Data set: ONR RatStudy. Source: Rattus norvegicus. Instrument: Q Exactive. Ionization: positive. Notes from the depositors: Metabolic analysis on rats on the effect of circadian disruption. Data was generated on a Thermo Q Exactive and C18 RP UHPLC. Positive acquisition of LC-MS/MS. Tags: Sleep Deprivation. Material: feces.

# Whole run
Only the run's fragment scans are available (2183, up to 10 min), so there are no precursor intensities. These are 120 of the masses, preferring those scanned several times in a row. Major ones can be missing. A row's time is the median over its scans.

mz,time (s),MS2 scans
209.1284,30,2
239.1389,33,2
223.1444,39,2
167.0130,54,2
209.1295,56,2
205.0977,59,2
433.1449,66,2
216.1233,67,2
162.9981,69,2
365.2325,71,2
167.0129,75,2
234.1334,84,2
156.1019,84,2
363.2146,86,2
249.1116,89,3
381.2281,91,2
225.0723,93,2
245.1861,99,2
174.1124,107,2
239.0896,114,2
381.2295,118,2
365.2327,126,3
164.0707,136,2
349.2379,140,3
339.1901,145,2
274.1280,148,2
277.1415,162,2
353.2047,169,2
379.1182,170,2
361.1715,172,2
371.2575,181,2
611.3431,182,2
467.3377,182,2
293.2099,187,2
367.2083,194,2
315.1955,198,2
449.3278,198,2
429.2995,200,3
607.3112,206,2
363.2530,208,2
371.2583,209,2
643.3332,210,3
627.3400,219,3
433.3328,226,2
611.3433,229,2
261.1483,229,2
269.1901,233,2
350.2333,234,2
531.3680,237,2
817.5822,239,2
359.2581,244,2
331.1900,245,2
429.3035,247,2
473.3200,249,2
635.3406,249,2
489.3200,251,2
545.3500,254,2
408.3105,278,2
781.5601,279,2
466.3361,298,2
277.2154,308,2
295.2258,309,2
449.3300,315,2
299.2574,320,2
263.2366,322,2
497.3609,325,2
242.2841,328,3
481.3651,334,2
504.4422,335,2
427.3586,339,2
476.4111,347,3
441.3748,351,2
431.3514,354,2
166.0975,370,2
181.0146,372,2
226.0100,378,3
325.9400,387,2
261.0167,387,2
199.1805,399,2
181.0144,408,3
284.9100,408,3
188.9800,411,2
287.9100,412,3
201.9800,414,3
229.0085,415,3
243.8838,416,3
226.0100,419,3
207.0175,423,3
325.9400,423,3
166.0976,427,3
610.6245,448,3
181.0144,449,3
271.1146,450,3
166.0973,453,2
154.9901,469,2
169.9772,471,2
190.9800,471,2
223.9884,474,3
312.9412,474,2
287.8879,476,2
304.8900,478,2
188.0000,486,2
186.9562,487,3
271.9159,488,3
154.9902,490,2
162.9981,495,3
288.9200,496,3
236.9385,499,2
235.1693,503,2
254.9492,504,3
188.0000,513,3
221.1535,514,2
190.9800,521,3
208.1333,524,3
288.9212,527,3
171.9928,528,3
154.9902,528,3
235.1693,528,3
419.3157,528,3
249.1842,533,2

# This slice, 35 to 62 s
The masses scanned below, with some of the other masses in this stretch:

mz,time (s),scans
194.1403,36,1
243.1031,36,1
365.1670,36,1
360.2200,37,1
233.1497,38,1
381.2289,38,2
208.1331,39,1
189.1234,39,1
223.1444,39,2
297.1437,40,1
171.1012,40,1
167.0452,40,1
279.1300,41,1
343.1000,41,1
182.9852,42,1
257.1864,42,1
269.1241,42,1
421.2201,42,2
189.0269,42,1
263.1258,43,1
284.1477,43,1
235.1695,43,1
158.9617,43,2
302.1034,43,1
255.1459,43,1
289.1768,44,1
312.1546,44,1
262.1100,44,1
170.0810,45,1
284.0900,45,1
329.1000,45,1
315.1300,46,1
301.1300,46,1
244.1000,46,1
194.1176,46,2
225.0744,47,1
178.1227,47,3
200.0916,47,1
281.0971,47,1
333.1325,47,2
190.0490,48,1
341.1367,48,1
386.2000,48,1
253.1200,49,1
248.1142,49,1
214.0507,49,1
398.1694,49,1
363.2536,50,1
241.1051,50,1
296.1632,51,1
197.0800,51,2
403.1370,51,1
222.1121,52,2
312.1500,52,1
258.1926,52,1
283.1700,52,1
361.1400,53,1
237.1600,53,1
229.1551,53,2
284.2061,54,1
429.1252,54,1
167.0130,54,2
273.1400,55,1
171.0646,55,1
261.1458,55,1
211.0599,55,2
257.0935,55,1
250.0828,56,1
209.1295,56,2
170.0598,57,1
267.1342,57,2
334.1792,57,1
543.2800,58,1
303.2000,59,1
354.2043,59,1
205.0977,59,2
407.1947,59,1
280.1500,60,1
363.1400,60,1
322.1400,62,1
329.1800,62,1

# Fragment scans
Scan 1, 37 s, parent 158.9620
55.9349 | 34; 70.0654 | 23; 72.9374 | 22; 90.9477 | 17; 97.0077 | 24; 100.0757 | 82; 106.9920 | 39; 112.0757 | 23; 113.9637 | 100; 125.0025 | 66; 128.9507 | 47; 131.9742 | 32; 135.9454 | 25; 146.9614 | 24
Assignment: Reads as salt cluster ion.

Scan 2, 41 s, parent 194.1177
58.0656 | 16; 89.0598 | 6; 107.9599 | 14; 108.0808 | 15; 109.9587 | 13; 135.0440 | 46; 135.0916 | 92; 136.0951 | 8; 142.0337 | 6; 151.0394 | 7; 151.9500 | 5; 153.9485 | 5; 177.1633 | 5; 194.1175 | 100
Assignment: Ion formula probably C11H16NO2+.

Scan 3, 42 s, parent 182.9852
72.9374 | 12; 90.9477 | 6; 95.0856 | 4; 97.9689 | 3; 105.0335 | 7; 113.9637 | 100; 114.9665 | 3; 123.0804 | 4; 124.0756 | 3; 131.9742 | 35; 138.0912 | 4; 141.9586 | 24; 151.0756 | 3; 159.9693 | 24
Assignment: Reads as inorganic or metal-containing ion.

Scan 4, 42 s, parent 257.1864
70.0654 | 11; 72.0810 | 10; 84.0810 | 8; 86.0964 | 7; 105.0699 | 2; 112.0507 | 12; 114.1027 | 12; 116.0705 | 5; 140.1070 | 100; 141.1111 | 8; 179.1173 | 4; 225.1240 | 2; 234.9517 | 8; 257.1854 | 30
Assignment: C13H25N2O3+; most likely C13H24N2O3 as [M+H]+. No structure assigned.
Fragment ions:
  70.0654 C4H8N+
  72.0810 C4H10N+
  84.0810 C5H10N+
  86.0964 C5H12N+
  116.0705 C5H10NO2+
  140.1070 C8H14NO+
  179.1173 C10H15N2O+
  257.1854 C13H25N2O3+ (precursor)

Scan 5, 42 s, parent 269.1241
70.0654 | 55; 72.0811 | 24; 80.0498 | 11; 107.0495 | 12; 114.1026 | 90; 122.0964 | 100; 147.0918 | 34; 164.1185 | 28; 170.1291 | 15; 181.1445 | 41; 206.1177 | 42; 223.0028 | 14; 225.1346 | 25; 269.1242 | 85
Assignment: Precursor loses CO2 to 225.1346. Ranked ion formulas (unconfirmed): C11H17N4O4+ 0.74. Top candidate: [M+H]+ of C11H16N4O4. Assuming C11H17N4O4+: fragment formulas: 225.1346 C10H17N4O2+, 181.1445 C9H17N4+, 170.1291 C8H16N3O+, 164.1185 C9H14N3+, 147.0918 C9H11N2+, 122.0964 C8H12N+, 114.1026 C5H12N3+, 107.0495 C7H7O+, 80.0498 C5H6N+, 72.0811 C4H10N+, 70.0654 C4H8N+. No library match.

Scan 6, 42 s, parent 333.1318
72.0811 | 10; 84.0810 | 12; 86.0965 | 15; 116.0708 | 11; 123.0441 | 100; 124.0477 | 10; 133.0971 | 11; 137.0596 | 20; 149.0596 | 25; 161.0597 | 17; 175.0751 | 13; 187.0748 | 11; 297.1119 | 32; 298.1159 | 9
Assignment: Precursor loses 2 H2O to 297.1119, C6H10O4 to 187.0748. Low-mass fragments fit 116.0708 C5H10NO2+, 86.0965 C5H12N+, 84.0810 C5H10N+, 72.0811 C4H10N+. Possible markers: 86.0965 (leucine or isoleucine immonium). No formula scored well. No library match.

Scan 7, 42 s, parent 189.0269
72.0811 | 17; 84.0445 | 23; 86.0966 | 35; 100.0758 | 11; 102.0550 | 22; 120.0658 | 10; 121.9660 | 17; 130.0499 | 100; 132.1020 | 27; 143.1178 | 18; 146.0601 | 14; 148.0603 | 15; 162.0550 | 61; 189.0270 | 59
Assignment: Composition C7H6N2NaO3+; not identified further. This ion alone may not settle the call. Much of the strong signal is not assigned to this ion.

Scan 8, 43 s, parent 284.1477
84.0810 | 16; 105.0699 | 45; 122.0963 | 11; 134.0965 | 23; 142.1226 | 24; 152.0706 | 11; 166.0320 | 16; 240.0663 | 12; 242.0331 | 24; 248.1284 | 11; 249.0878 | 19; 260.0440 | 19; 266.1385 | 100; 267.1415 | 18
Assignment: C14H22NO5+; most likely C14H21NO5 as [M+H]+. No structure assigned. This scan alone may not settle the call.
Fragment ions:
  84.0810 C5H10N+
  105.0699 C8H9+
  122.0963 C8H12N+
  134.0965 C9H12N+
  142.1226 C8H16NO+
  152.0706 C8H10NO2+
  248.1284 C14H18NO3+ (loss of 2 H2O)
  266.1385 C14H20NO4+ (loss of H2O)
Ranked candidates for C14H21NO5 [M+H]+:
  0.12 3,4,5,6-tetrahydroxy-2-(2-phenylethylamino)hexanal, O=CC(NCCc1ccccc1)C(O)C(O)C(O)CO
  0.04 OCC1OC(O)(CNCCc2ccccc2)C(O)C1O (in silico)
  0.04 OC1COC(O)(CNCCc2ccccc2)C(O)C1O (in silico)
  0.03 OCC1(O)OC(CNCCc2ccccc2)C(O)C1O
  0.77 other

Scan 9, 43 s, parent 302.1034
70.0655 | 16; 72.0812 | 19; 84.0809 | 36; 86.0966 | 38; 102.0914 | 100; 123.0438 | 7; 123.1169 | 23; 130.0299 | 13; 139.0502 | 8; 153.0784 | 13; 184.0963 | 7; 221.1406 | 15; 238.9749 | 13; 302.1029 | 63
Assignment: Low-mass fragments fit 139.0502 C6H7N2O2+, 86.0966 C5H12N+, 84.0809 C5H10N+, 72.0812 C4H10N+, 70.0655 C4H8N+. Possible markers: 86.0966 (leucine or isoleucine immonium), 84.0809 (lysine or pipecolate immonium), 70.0655 (proline immonium). Ranked ion formulas (unconfirmed): C11H21NNaO5S+ 0.08. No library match.

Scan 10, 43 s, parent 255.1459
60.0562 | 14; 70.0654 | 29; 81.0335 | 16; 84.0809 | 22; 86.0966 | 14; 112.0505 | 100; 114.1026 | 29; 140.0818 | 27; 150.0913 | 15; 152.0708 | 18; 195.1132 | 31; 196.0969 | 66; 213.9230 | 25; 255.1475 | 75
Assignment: Low-mass fragments fit 86.0966 C5H12N+, 84.0809 C5H10N+, 70.0654 C4H8N+. Possible markers: 84.0809 (lysine or pipecolate immonium), 70.0654 (proline immonium). Ranked ion formulas (unconfirmed): C11H19N4O3+ 0.09. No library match.

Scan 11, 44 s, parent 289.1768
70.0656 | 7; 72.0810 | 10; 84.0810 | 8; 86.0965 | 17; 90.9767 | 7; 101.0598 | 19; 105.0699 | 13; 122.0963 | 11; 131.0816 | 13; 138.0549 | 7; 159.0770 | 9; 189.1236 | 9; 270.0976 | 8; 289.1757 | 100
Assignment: Ion formula probably C13H25N2O5+. This scan alone may not settle the call.
Fragment ions:
  70.0656 C4H8N+
  72.0810 C4H10N+
  84.0810 C5H10N+
  86.0965 C5H12N+
  101.0598 C5H9O2+
  105.0699 C8H9+
  122.0963 C8H12N+
  131.0816 C5H11N2O2+
  138.0549 C7H8NO2+
  159.0770 C6H11N2O3+
  189.1236 C8H17N2O3+
  289.1757 C13H25N2O5+ (precursor)

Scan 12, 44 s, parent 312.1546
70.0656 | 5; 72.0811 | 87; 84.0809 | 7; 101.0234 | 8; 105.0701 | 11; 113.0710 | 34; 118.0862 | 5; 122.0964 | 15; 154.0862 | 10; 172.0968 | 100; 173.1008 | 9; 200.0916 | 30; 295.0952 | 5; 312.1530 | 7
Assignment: C14H22N3O5+; most likely C14H21N3O5 as [M+H]+. No structure assigned.
Fragment ions:
  70.0656 C4H8N+
  72.0811 C4H10N+
  84.0809 C5H10N+
  101.0234 C4H5O3+
  105.0701 C8H9+
  113.0710 C5H9N2O+
  118.0862 C5H12NO2+
  122.0964 C8H12N+
  154.0862 C8H12NO2+
  172.0968 C8H14NO3+
  200.0916 C9H14NO4+
  312.1530 C14H22N3O5+ (precursor)

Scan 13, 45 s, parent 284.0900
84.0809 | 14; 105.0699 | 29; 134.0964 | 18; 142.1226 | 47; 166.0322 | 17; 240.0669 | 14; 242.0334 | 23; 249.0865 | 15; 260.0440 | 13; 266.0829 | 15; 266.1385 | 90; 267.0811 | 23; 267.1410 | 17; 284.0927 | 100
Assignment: Low-mass fragments fit 134.0964 C9H12N+, 105.0699 C8H9+, 84.0809 C5H10N+. Possible markers: 84.0809 (lysine or pipecolate immonium). No formula scored well. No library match.

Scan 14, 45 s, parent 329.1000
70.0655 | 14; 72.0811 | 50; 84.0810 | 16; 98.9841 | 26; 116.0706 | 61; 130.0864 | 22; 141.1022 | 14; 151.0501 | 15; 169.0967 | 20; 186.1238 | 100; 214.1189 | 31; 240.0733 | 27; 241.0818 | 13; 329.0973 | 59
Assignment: Low-mass fragments fit 116.0706 C5H10NO2+, 84.0810 C5H10N+, 72.0811 C4H10N+, 70.0655 C4H8N+. Possible markers: 84.0810 (lysine or pipecolate immonium). No formula scored well. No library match.

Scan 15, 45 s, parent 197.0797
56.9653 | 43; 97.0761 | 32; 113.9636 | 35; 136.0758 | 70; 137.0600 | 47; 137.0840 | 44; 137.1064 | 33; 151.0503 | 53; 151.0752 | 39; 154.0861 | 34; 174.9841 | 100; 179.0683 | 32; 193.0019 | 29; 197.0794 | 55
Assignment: Precursor loses H2O to 179.0683, CH2O2 to 151.0752. No formula scored well. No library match.

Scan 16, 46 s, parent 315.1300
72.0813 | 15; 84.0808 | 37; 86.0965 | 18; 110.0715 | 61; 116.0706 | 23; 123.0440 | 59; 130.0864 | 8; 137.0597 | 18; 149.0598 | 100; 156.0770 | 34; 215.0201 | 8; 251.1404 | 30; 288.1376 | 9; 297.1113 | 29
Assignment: Low-mass fragments fit 116.0706 C5H10NO2+, 86.0965 C5H12N+, 84.0808 C5H10N+, 72.0813 C4H10N+. Possible markers: 86.0965 (leucine or isoleucine immonium), 84.0808 (lysine or pipecolate immonium). No formula scored well. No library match.

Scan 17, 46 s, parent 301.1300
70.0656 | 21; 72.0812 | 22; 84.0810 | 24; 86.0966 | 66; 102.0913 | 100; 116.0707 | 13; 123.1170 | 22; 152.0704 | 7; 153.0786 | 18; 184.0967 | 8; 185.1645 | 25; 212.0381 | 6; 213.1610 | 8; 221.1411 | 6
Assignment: Low-mass fragments fit 123.1170 C9H15+, 116.0707 C5H10NO2+, 86.0966 C5H12N+, 84.0810 C5H10N+, 72.0812 C4H10N+, 70.0656 C4H8N+. Possible markers: 86.0966 (leucine or isoleucine immonium), 84.0810 (lysine or pipecolate immonium), 70.0656 (proline immonium). Ranked ion formulas (unconfirmed): C15H17N4O3+ 0.30. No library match.

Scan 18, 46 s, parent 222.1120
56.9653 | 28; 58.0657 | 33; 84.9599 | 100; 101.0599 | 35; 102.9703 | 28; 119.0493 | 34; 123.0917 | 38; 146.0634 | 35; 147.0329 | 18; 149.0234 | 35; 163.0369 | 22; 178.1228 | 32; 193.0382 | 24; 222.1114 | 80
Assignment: Composition C12H16NO3+; not identified further. This scan alone may not settle the call.

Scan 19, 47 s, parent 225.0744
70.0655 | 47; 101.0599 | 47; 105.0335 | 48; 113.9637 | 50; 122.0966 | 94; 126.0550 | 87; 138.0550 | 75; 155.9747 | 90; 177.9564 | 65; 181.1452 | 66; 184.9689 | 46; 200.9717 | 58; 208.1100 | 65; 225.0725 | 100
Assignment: Low-mass fragments fit 70.0655 C4H8N+. Possible markers: 70.0655 (proline immonium). No formula scored well. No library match.

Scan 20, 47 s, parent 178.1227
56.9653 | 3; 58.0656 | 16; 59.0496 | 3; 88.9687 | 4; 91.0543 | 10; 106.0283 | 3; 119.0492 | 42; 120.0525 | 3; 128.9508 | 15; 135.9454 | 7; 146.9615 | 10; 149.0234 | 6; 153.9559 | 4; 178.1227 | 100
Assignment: [M]+ of C11H16NO; a weak lead is trimethyl(phenacyl)azanium, C[N+](C)(C)CC(=O)c1ccccc1 or something close to it.
Fragment ions:
  58.0656 C3H8N+
  59.0496 C3H7O+
  91.0543 C7H7+ (loss of C4H9NO)
  106.0283 C6H4NO+ (loss of C5H12)
  119.0492 C8H7O+ (loss of C3H9N)
  178.1227 C11H16NO+ (precursor)
Ranked candidates for C11H16NO [M]+:
  0.36 trimethyl(phenacyl)azanium, C[N+](C)(C)CC(=O)c1ccccc1
  0.64 other

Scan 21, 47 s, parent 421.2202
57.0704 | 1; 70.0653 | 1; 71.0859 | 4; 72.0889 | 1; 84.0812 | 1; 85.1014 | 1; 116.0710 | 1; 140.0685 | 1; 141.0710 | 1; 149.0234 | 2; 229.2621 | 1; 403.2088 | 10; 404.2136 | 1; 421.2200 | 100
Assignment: Ion formula probably C21H34NaO7+.
Fragment ions:
  57.0704 C4H9+
  71.0859 C5H11+
  85.1014 C6H13+
  149.0234 C8H5O3+
  403.2088 C21H32NaO6+ (loss of H2O)
  421.2200 C21H34NaO7+ (precursor)

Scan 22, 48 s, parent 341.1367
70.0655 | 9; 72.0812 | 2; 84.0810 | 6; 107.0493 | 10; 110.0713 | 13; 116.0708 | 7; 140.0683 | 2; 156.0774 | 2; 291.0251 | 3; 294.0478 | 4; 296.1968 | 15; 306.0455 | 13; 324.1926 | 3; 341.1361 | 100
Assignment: Low-mass fragments fit 116.0708 C5H10NO2+, 84.0810 C5H10N+, 72.0812 C4H10N+, 70.0655 C4H8N+. Possible markers: 84.0810 (lysine or pipecolate immonium), 70.0655 (proline immonium). No formula scored well. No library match.

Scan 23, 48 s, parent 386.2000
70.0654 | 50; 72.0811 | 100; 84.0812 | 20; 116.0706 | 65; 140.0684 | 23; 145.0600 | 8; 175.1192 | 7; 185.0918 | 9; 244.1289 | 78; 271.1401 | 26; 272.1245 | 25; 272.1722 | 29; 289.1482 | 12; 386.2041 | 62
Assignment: Ion formula probably C16H28N5O6+.
Fragment ions:
  70.0654 C4H8N+
  72.0811 C4H10N+
  84.0812 C5H10N+
  116.0706 C5H10NO2+
  140.0684 C5H8N4O+•
  145.0600 C5H9N2O3+
  175.1192 C6H15N4O2+
  185.0918 C8H13N2O3+
  244.1289 C10H18N3O4+
  271.1401 C11H19N4O4+
  272.1245 C11H18N3O5+
  272.1722 C11H22N5O3+
  386.2041 C16H28N5O6+ (precursor)

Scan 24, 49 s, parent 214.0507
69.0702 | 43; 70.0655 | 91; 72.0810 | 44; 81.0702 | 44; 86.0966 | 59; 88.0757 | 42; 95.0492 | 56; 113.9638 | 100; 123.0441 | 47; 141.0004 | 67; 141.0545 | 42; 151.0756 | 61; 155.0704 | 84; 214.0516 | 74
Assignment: Ion formula probably C7H13NNaO3S+.
Fragment ions:
  69.0702 C5H9+
  70.0655 C4H8N+
  72.0810 C4H10N+
  81.0702 C6H9+
  86.0966 C5H12N+
  88.0757 C4H10NO+
  95.0492 C6H7O+
  123.0441 C7H7O2+
  141.0004 C6H5O2S+
  141.0545 C7H9O3+
  214.0516 C7H13NNaO3S+ (precursor)
Ranked candidates for C7H13NO3S [M+Na]+:
  0.46 N-Acetyl-dl-penicillamine, CC(=O)NC(C(=O)O)C(C)(C)S
  0.54 other

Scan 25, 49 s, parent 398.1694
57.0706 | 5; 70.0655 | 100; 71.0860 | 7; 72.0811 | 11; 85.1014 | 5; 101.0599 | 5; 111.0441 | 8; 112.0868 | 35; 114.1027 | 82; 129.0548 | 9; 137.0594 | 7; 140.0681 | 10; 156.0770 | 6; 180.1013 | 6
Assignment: Low-mass fragments fit 85.1014 C6H13+, 72.0811 C4H10N+, 71.0860 C5H11+, 70.0655 C4H8N+. Possible markers: 70.0655 (proline immonium). No formula scored well. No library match.

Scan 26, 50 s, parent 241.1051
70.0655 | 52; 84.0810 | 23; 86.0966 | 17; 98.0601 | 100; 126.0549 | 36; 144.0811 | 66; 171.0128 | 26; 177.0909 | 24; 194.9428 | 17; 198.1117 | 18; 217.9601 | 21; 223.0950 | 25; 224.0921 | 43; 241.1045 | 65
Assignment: Precursor loses H2O to 223.0950. Low-mass fragments fit 144.0811 C10H10N+, 86.0966 C5H12N+, 84.0810 C5H10N+, 70.0655 C4H8N+. Possible markers: 86.0966 (leucine or isoleucine immonium), 84.0810 (lysine or pipecolate immonium), 70.0655 (proline immonium). No formula scored well. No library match.

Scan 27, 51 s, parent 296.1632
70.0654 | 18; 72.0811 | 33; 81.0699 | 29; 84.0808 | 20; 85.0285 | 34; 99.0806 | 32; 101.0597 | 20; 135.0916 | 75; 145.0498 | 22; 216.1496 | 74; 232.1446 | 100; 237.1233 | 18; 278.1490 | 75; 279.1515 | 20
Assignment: Low-mass fragments fit 135.0916 C8H11N2+, 85.0285 C4H5O2+, 84.0808 C5H10N+, 81.0699 C6H9+, 72.0811 C4H10N+, 70.0654 C4H8N+. Possible markers: 84.0808 (lysine or pipecolate immonium), 70.0654 (proline immonium). No formula scored well. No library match.

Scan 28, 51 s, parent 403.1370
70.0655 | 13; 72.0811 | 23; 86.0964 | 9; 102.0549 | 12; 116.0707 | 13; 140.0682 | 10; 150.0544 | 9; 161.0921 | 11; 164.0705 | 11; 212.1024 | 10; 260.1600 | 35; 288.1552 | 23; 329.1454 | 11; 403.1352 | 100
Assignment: Low-mass fragments fit 161.0921 C6H13N2O3+, 116.0707 C5H10NO2+, 102.0549 C4H8NO2+, 86.0964 C5H12N+, 72.0811 C4H10N+, 70.0655 C4H8N+. Possible markers: 86.0964 (leucine or isoleucine immonium), 70.0655 (proline immonium). No formula scored well. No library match.

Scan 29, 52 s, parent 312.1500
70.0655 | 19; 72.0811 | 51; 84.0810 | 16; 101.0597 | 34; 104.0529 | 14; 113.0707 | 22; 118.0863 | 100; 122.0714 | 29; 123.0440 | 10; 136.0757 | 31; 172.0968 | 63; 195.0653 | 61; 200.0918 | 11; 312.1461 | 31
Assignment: Low-mass fragments fit 113.0707 C5H9N2O+, 84.0810 C5H10N+, 72.0811 C4H10N+, 70.0655 C4H8N+. Possible markers: 84.0810 (lysine or pipecolate immonium), 70.0655 (proline immonium). No formula scored well. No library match.

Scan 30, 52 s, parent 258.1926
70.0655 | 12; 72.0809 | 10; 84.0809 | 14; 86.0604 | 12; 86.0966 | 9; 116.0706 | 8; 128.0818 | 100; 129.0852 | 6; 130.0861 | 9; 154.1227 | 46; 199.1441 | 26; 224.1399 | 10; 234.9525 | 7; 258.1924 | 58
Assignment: C11H24N5O2+; most likely C11H23N5O2 as [M+H]+. No structure assigned. Class: Carboxylic acids and derivatives.
Fragment ions:
  70.0655 C4H8N+
  72.0809 C4H10N+
  84.0809 C5H10N+
  86.0604 C4H8NO+
  86.0966 C5H12N+
  116.0706 C5H10NO2+
  128.0818 C5H10N3O+
  154.1227 C9H16NO+
  199.1441 C10H19N2O2+ (loss of CH5N3)
  258.1924 C11H24N5O2+ (precursor)
Ranked candidates for C11H23N5O2 [M+H]+:
  0.12 CC(C)CC(NC(=O)CCCN=C(N)N)C(N)=O (in silico)
  0.05 CCC(C)C(NC(=O)CCCN=C(N)N)C(N)=O (in silico)
  0.83 other

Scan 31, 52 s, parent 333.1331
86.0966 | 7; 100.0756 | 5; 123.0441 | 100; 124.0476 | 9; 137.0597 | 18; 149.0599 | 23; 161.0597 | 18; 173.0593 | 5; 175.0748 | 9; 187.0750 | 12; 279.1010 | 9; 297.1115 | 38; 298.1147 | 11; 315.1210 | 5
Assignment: C18H21O6+; most likely C18H20O6 as [M+H]+. No structure assigned.
Fragment ions:
  123.0441 C7H7O2+
  137.0597 C8H9O2+
  149.0599 C9H9O2+
  161.0597 C10H9O2+
  173.0593 C11H9O2+
  175.0748 C11H11O2+
  187.0750 C12H11O2+
  279.1010 C18H15O3+ (loss of 3 H2O)
  297.1115 C18H17O4+ (loss of 2 H2O)
  315.1210 C18H19O5+ (loss of H2O)

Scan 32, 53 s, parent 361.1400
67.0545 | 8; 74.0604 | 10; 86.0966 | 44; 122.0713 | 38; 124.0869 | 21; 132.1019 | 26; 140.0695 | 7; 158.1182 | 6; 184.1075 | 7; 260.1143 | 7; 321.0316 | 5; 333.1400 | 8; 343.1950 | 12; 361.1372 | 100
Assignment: Low-mass fragments fit 158.1182 C8H16NO2+, 86.0966 C5H12N+, 74.0604 C3H8NO+, 67.0545 C5H7+. Possible markers: 86.0966 (leucine or isoleucine immonium). No formula scored well. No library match.

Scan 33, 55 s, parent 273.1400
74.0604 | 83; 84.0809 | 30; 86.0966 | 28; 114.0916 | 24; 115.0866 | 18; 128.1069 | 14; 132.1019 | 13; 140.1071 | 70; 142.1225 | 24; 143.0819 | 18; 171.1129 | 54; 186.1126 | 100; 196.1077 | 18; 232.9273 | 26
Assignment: Low-mass fragments fit 86.0966 C5H12N+, 84.0809 C5H10N+, 74.0604 C3H8NO+. Possible markers: 86.0966 (leucine or isoleucine immonium), 84.0809 (lysine or pipecolate immonium). No formula scored well. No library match.

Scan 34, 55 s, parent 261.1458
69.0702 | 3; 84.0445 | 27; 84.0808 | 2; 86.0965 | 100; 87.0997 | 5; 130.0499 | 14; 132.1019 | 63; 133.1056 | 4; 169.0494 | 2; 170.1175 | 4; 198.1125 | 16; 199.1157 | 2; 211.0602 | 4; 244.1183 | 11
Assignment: Putatively gamma-Glutamylleucine (C11H20N2O5, [M+H]+): CC(C)CC(N=C(O)CCC(N)C(=O)O)C(=O)O A positional isomer or stereoisomer could give the same spectrum. (Organic acids and derivatives > Carboxylic acids and derivatives).
Fragment ions:
  84.0445 C4H6NO+
  86.0965 C5H12N+
  130.0499 C5H8NO3+
  132.1019 C6H14NO2+
  170.1175 C9H16NO2+ (loss of C2H5NO3)
  198.1125 C10H16NO3+ (loss of CH5NO2)
  244.1183 C11H18NO5+ (loss of NH3)

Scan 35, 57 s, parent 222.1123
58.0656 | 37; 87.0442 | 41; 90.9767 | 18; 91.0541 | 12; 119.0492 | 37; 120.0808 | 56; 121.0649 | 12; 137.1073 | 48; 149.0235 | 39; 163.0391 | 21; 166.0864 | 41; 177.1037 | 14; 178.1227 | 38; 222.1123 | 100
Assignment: C12H16NO3+; most likely C12H15NO3 as [M+H]+. No structure assigned.
Fragment ions:
  58.0656 C3H8N+
  87.0442 C4H7O2+
  91.0541 C7H7+
  119.0492 C8H7O+
  120.0808 C8H10N+
  121.0649 C8H9O+
  149.0235 C8H5O3+ (loss of C4H11N)
  163.0391 C9H7O3+ (loss of C3H9N)
  166.0864 C9H12NO2+ (loss of C3H4O)
  178.1227 C11H16NO+ (loss of CO2)
  222.1123 C12H16NO3+ (precursor)

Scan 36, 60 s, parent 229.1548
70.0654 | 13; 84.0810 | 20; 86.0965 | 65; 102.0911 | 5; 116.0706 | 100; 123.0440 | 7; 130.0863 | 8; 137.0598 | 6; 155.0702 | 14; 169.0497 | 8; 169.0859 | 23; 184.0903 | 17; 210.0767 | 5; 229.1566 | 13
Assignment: C11H21N2O3+; most likely C11H20N2O3 as [M+H]+. No structure assigned. Class: Carboxylic acids and derivatives.
Fragment ions:
  70.0654 C4H8N+
  84.0810 C5H10N+
  86.0965 C5H12N+
  102.0911 C5H12NO+
  116.0706 C5H10NO2+
  123.0440 C7H7O2+
  130.0863 C6H12NO2+ (loss of C5H9NO)
  137.0598 C8H9O2+
  155.0702 C8H11O3+ (loss of C3H10N2)
  169.0859 C9H13O3+ (loss of C2H8N2)
  229.1566 C11H21N2O3+ (precursor)
Ranked candidates for C11H20N2O3 [M+H]+:
  0.09 H-Ile-Pro-OH, CCC(C)C(N)C(=O)N1CCCC1C(=O)O
  0.06 Leucylproline, CC(C)CC(N)C(=O)N1CCCC1C(=O)O
  0.85 other

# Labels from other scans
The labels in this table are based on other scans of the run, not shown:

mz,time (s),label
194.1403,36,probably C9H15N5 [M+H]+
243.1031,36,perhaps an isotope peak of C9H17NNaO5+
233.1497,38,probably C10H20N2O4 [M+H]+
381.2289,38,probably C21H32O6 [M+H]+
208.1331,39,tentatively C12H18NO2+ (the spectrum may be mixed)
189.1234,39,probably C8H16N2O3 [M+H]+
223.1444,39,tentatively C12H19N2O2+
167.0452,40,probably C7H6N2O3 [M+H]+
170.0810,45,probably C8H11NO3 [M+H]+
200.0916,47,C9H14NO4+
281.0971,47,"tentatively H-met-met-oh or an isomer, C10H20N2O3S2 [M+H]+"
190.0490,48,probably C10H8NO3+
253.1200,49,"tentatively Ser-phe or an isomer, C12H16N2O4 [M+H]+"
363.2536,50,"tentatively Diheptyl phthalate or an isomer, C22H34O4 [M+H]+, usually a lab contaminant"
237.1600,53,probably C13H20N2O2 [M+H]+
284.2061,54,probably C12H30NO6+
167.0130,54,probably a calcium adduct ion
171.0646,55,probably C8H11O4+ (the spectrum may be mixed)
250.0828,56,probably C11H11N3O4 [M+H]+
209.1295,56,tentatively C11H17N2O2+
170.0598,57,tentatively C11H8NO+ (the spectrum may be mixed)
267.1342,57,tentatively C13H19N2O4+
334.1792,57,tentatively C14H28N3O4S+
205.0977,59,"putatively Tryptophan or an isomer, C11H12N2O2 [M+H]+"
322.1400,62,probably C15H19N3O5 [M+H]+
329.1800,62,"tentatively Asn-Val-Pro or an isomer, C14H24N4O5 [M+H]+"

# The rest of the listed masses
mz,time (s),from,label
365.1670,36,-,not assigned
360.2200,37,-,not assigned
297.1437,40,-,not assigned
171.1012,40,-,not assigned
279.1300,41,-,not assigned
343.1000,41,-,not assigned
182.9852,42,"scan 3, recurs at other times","probably an inorganic or metal-containing ion (perhaps background, or a peak's tail)"
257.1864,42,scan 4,probably C13H24N2O3 [M+H]+
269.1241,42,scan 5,not assigned
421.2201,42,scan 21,tentatively C21H34NaO7+
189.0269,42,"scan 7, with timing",probably [M+Na]+ of the molecule that gives 167.0452 (C7H6N2O3)
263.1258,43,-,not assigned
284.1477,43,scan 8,probably C14H21NO5 [M+H]+
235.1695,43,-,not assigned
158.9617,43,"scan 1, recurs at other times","probably a salt cluster ion (perhaps background, or a peak's tail)"
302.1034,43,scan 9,not assigned
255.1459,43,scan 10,not assigned
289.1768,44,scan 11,tentatively C13H25N2O5+
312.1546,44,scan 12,probably C14H21N3O5 [M+H]+
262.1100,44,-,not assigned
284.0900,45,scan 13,not assigned
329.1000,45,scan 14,not assigned
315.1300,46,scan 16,not assigned
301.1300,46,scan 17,not assigned
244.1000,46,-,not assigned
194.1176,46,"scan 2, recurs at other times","tentatively C11H16NO2+ (perhaps background, or a peak's tail)"
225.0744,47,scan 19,not assigned
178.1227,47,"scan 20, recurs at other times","tentatively trimethyl(phenacyl)azanium or an isomer, C11H16NO [M]+ (perhaps background, or a peak's tail)"
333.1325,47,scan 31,probably C18H20O6 [M+H]+
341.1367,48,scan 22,not assigned
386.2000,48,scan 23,tentatively C16H28N5O6+
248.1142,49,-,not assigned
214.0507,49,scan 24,tentatively C7H13NNaO3S+
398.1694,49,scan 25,not assigned
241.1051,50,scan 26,not assigned
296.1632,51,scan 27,not assigned
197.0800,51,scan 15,not assigned
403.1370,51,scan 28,not assigned
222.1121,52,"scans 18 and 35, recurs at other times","probably C12H15NO3 [M+H]+ (perhaps background, or a peak's tail)"
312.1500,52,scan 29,not assigned
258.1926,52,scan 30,probably C11H23N5O2 [M+H]+
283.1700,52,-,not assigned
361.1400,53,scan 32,not assigned
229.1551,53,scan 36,probably C11H20N2O3 [M+H]+
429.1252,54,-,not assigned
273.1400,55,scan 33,not assigned
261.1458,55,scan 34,"putatively gamma-Glutamylleucine or an isomer, C11H20N2O5 [M+H]+"
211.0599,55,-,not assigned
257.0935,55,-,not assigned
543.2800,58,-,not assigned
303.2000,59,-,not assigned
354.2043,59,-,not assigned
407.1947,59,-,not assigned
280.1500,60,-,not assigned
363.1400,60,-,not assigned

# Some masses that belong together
- At 40 s, 2 masses probably come from one molecule, C7H6N2O3: 167.0452 [M+H]+ and 189.0269 [M+Na]+.